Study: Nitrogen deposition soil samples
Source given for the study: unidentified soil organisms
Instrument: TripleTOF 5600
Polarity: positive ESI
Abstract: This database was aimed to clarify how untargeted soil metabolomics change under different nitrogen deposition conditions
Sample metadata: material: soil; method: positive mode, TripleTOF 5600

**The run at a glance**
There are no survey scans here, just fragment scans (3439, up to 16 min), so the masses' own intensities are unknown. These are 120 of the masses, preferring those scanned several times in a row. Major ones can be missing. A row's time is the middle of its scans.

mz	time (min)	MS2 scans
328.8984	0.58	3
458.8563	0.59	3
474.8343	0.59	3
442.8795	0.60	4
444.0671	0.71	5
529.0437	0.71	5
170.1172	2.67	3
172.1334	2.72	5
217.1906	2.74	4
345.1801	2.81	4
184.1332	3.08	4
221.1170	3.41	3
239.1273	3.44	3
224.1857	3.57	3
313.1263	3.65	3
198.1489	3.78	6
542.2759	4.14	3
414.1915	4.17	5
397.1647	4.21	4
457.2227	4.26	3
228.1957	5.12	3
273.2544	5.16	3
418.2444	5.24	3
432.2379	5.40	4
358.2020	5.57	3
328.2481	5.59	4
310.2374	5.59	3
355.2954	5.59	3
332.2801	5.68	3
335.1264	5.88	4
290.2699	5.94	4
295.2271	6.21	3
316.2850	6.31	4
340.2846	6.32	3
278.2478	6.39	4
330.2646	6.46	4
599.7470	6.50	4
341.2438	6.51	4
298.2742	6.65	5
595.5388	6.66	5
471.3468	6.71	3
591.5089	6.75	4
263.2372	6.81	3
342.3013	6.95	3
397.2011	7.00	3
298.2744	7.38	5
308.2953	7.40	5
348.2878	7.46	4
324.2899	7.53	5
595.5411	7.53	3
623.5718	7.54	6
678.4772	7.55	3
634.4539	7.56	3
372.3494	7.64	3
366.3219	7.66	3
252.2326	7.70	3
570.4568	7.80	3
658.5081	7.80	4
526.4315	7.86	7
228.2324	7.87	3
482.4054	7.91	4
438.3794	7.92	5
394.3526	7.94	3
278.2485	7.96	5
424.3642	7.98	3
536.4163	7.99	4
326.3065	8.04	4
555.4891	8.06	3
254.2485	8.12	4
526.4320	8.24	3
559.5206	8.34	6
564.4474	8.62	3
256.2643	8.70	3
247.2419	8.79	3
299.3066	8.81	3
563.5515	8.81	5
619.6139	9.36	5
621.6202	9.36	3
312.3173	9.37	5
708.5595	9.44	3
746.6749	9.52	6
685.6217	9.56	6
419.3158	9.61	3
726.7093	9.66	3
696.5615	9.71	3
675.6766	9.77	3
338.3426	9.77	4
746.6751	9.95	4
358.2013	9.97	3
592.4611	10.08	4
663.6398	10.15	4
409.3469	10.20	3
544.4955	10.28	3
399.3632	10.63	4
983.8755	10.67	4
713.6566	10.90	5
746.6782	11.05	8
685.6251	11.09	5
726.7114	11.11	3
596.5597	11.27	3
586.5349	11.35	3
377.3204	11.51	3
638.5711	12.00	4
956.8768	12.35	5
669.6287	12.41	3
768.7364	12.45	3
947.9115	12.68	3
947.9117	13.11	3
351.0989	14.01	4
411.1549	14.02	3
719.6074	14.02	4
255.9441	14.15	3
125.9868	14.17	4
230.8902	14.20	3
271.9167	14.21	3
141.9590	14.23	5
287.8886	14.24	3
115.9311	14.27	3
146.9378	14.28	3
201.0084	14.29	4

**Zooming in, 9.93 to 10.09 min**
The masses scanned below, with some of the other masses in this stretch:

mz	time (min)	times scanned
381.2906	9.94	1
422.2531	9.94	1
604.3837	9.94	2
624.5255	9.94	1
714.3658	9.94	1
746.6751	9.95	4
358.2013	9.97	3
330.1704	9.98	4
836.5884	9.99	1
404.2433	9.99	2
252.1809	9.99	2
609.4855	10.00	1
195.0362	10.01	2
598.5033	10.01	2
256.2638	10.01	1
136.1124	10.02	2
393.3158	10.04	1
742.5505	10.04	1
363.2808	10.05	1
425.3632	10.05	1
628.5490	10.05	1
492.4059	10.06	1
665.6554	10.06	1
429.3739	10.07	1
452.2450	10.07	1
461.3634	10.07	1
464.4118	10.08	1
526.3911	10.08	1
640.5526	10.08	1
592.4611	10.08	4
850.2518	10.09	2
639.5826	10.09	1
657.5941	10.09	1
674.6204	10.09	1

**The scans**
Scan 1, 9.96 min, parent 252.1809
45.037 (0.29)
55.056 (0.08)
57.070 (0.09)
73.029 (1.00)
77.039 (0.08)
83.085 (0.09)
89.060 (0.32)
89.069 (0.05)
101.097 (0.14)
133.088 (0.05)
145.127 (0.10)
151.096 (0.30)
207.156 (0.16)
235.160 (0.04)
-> [M+NH4]+ of C11H22O5; best candidate, uncertain: 2-[2-(2-butoxyethoxy)ethoxy]ethyl formate, CCCCOCCOCCOCCOC=O. Confidence 0.52. Class: Carboxylic acids and derivatives.
Peak assignments:
- 151.096 C6H15O4+ (loss of C5H11NO)
- 101.097 C6H13O+ (loss of C5H13NO4)
- 89.060 C4H9O2+ (loss of C7H17NO3)
- 83.085 C6H11+
- 77.039 C6H5+
- 73.029 C3H5O2+
- 57.070 C4H9+ (loss of C7H17NO5)
Structure candidates for C11H22O5 [M+NH4]+, most likely first:
- 52% 2-[2-(2-butoxyethoxy)ethoxy]ethyl formate, CCCCOCCOCCOCCOC=O
- 48% not listed

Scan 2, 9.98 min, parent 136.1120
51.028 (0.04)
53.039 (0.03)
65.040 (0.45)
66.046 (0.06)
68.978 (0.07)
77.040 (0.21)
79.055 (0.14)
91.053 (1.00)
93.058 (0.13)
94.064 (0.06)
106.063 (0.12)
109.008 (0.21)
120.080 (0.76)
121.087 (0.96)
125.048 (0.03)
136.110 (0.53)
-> Losses from the precursor: C2H7N to 91.053. By mass alone: 79.055 C6H7+, 65.040 C5H5+.

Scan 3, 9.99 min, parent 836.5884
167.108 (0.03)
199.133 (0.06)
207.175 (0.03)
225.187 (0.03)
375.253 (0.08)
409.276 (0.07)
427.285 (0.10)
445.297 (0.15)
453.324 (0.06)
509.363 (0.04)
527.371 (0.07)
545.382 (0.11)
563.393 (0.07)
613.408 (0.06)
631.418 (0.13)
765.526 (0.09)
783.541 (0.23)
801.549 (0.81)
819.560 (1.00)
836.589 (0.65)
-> C47H82NO11+; most likely C47H78O11 as [M+NH4]+. No structure assigned. Confidence 0.82.
Peak assignments:
- 836.589 precursor
- 819.560 C47H79O11+ (loss of NH3)
- 801.549 C47H77O10+ (loss of H2O + NH3)
- 783.541 C47H75O9+ (loss of 2 H2O + NH3)
- 765.526 C47H73O8+
- 631.418 C37H59O8+
- 563.393 C33H55O7+
- 545.382 C33H53O6+
- 527.371 C33H51O5+
- 453.324 C26H45O6+
- 445.297 C27H41O5+
- 427.285 C27H39O4+
- 409.276 C27H37O3+
- 375.253 C23H35O4+
- 199.133 C11H19O3+

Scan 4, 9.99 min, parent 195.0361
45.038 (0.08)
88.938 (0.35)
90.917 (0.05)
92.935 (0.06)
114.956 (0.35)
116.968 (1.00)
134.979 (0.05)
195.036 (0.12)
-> Reads as inorganic or metal-containing ion. Confidence 0.80.

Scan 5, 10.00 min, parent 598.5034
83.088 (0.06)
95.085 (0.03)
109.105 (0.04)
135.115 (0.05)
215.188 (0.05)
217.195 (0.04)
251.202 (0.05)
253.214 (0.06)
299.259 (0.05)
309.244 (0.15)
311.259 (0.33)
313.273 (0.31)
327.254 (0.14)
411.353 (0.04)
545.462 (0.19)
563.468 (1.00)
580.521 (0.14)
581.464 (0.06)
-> Ion formula probably C35H68NO6+.
Peak assignments:
- 563.468 C35H63O5+ (loss of H2O + NH3)
- 545.462 C35H61O4+ (loss of 2 H2O + NH3)
- 327.254 C19H35O4+
- 313.273 C19H37O3+
- 311.259 C19H35O3+
- 309.244 C19H33O3+
- 299.259 C18H35O3+
- 251.202 C16H27O2+

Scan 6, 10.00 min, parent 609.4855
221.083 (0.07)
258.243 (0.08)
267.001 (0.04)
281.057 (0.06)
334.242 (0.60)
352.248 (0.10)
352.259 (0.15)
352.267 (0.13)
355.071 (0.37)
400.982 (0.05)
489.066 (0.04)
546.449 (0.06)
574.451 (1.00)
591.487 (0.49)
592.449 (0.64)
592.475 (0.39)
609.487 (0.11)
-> C32H69N2O6S+; most likely C32H65NO6S as [M+NH4]+. No structure assigned.

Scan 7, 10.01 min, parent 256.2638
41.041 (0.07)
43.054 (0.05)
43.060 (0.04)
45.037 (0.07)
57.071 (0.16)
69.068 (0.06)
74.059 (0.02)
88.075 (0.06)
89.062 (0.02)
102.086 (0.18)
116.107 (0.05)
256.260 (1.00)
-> By mass alone: 88.075 C4H10NO+, 74.059 C3H8NO+, 57.071 C4H9+, 43.054 C3H7+.

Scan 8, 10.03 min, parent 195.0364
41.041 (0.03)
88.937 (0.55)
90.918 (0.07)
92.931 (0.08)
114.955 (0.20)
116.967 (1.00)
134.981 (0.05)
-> Reads as inorganic or metal-containing ion. Confidence 0.80.

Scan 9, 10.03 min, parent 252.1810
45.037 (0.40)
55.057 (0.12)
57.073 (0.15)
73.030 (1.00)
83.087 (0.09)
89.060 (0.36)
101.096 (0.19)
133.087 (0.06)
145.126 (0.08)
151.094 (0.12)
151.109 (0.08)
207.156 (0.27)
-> The ion is C11H26NO5+. This ion alone may not settle the call. Some main peaks are unassigned, so the spectrum may be mixed.

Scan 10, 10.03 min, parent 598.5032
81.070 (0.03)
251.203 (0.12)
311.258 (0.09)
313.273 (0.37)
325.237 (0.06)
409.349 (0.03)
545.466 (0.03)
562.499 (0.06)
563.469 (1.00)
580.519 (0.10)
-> Ion formula probably C35H68NO6+.
Peak assignments:
- 563.469 C35H63O5+ (loss of H2O + NH3)
- 325.237 C19H33O4+
- 313.273 C19H37O3+
- 311.258 C19H35O3+
- 251.203 C16H27O2+

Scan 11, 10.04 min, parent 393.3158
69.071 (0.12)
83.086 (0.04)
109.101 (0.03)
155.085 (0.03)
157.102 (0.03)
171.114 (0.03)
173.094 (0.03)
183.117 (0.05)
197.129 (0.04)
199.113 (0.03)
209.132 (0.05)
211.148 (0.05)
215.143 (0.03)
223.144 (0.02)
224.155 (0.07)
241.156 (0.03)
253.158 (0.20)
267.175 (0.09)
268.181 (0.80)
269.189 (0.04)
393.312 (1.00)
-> Candidate ion formulas, none certain: C28H41O+, score 0.81; C23H41N2O3+, score 0.11. Assuming C28H41O+: assigned product ions: 269.189 C19H25O+, 267.175 C19H23O+, 253.158 C18H21O+, 215.143 C15H19O+, 211.148 C16H19+, 209.132 C16H17+, 183.117 C14H15+, 157.102 C12H13+, 155.085 C12H11+, 83.086 C6H11+, 69.071 C5H9+.

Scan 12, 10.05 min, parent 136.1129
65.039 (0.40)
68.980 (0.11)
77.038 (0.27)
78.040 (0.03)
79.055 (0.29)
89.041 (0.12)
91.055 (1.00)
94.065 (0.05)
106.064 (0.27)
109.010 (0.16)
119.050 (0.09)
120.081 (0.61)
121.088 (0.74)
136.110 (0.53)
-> Tentative: 2,4,6-trimethylaniline (C9H13N, [M+H]+), Cc1cc(C)cc(C)c1N, or a close isomer. Compound class: Benzenoids / Benzene and substituted derivatives.
Peak assignments:
- 120.081 C8H10N+ (loss of CH4)
- 106.064 C7H8N+ (loss of C2H6)
- 94.065 C6H8N+ (loss of C3H6)
- 91.055 C7H7+ (loss of C2H7N)
- 77.038 C6H5+ (loss of C3H9N)
- 65.039 C5H5+ (loss of C4H9N)

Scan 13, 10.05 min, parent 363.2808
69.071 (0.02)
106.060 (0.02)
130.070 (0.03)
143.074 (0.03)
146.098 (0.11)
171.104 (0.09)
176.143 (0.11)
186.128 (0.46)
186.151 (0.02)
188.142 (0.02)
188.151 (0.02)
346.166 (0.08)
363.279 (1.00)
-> [M+H]+ of C25H34N2; best candidate, uncertain: Bis(2,6-diisopropylphenyl)carbodiimide, CC(C)c1cccc(C(C)C)c1N=C=Nc1c(C(C)C)cccc1C(C)C. A better scan would help confirm this. Confidence 0.59.
Peak assignments:
- 363.279 precursor
- 186.128 C13H16N+ (loss of C12H19N)
- 176.143 C12H18N+ (loss of C13H17N)
- 69.071 C5H9+
Structure candidates for C25H34N2 [M+H]+, most likely first:
- 59% Bis(2,6-diisopropylphenyl)carbodiimide, CC(C)c1cccc(C(C)C)c1N=C=Nc1c(C(C)C)cccc1C(C)C
- 4% N,N'-bis[2,3-di(propan-2-yl)phenyl]methanediimine, CC(C)c1cccc(N=C=Nc2cccc(C(C)C)c2C(C)C)c1C(C)C
- 4% N,N'-bis[2,4-di(propan-2-yl)phenyl]methanediimine, CC(C)c1ccc(N=C=Nc2ccc(C(C)C)cc2C(C)C)c(C(C)C)c1
- 33% not listed

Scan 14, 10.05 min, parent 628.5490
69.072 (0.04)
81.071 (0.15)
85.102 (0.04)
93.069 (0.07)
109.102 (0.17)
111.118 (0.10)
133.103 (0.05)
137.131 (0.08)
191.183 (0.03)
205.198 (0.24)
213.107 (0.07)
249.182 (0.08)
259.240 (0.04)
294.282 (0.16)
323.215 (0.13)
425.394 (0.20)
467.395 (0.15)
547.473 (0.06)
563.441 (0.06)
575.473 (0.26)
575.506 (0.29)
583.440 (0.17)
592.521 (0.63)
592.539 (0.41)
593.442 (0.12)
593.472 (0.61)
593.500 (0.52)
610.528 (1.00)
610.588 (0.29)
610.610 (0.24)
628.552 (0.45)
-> By mass alone: 111.118 C8H15+, 109.102 C8H13+, 81.071 C6H9+.

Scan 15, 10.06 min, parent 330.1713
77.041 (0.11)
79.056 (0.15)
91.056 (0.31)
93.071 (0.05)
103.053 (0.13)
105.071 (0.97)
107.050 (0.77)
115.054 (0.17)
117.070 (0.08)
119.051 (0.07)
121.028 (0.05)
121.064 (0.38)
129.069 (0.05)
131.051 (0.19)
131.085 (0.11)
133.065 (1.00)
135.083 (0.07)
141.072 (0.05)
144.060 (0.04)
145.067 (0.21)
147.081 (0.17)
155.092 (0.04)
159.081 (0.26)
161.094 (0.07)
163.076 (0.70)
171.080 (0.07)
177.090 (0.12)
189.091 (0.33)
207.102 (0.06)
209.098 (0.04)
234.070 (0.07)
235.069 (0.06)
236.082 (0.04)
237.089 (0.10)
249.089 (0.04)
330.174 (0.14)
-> Level 3: C19H20O4 | [M+NH4]+ | 2,2`-{Methylenebis[(4,1-phenylene)oxymethylene]}bis(oxirane) or isomer | c1cc(OCC2CO2)ccc1Cc1ccc(OCC2CO2)cc1.
Peak assignments:
- 330.174 precursor
- 249.089 C17H13O2+
- 189.091 C12H13O2+ (loss of C7H11NO2)
- 171.080 C12H11O+ (loss of C7H13NO3)
- 163.076 C10H11O2+ (loss of C9H13NO2)
- 159.081 C11H11O+ (loss of C8H13NO3)
- 147.081 C10H11O+ (loss of C9H13NO3)
- 133.065 C9H9O+ (loss of C10H15NO3)
- 129.069 C10H9+
- 121.064 C8H9O+
- 117.070 C9H9+
- 115.054 C9H7+
- 107.050 C7H7O+
- 103.053 C8H7+
- 93.071 C7H9+
- 91.056 C7H7+
- 79.056 C6H7+

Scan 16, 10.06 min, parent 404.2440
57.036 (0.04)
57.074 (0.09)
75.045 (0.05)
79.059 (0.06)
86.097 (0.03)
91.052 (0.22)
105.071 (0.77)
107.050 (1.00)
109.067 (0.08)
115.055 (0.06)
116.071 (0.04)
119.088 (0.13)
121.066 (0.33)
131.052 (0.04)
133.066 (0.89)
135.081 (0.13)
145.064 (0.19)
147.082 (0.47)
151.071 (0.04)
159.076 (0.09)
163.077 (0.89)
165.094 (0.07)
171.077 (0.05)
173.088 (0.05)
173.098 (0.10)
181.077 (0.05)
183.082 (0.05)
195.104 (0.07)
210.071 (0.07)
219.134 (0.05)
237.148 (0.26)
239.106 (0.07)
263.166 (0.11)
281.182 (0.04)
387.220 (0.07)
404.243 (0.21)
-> The ion is C23H34NO5+. Confidence 0.98.
Peak assignments:
- 404.243 precursor
- 387.220 C23H31O5+ (loss of NH3)
- 263.166 C16H23O3+ (loss of C7H11NO2)
- 237.148 C14H21O3+ (loss of C9H13NO2)
- 183.082 C13H11O+
- 163.077 C10H11O2+
- 147.082 C10H11O+
- 145.064 C10H9O+
- 135.081 C9H11O+
- 133.066 C9H9O+
- 121.066 C8H9O+
- 115.055 C9H7+
- 107.050 C7H7O+
- 105.071 C8H9+
- 75.045 C3H7O2+

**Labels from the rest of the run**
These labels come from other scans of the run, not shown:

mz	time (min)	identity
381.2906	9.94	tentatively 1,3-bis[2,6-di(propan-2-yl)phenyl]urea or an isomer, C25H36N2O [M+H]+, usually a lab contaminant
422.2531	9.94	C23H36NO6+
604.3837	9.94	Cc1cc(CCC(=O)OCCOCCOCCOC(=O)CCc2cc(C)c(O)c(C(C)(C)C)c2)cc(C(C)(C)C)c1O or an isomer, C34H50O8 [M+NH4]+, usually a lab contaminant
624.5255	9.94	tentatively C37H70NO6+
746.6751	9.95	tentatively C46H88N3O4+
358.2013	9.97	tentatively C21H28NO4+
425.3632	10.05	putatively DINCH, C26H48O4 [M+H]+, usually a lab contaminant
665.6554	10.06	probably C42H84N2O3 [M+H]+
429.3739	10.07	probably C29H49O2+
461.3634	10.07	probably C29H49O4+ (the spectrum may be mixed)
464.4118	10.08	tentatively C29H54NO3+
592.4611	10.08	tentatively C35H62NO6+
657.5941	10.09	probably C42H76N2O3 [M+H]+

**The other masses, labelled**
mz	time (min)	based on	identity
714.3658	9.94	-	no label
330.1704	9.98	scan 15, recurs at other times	tentatively 2,2`-{Methylenebis[(4,1-phenylene)oxymethylene]}bis(oxirane) or an isomer, C19H20O4 [M+NH4]+, usually a lab contaminant (perhaps background, or a peak's tail)
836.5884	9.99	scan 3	probably C47H78O11 [M+NH4]+
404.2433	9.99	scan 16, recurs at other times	C23H34NO5+ (perhaps background, or a peak's tail)
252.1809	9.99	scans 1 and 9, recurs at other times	tentatively 2-[2-(2-butoxyethoxy)ethoxy]ethyl formate, C11H22O5 [M+NH4]+, usually a lab contaminant (perhaps background, or a peak's tail)
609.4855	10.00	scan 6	probably C32H65NO6S [M+NH4]+
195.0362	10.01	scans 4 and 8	probably an inorganic or metal-containing ion
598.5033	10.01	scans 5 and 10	tentatively C35H68NO6+
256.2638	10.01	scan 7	no label
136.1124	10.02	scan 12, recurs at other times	tentatively 2,4,6-trimethylaniline or an isomer, C9H13N [M+H]+ (perhaps background, or a peak's tail)
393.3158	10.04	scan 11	no label
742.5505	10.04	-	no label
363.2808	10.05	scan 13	tentatively Bis(2,6-diisopropylphenyl)carbodiimide, C25H34N2 [M+H]+, usually a lab contaminant
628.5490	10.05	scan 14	no label
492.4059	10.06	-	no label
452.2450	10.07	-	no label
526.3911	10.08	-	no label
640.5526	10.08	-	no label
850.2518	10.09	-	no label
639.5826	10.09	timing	probably [M+H-H2O]+ of the molecule that gives 657.5941 (C42H76N2O3)
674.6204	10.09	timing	probably [M+NH4]+ of the molecule that gives 657.5941 (C42H76N2O3)

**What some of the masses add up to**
- At 10.09 min, 3 masses probably come from one molecule, C42H76N2O3: 657.5941 [M+H]+, 674.6204 [M+NH4]+ and 639.5826 [M+H-H2O]+.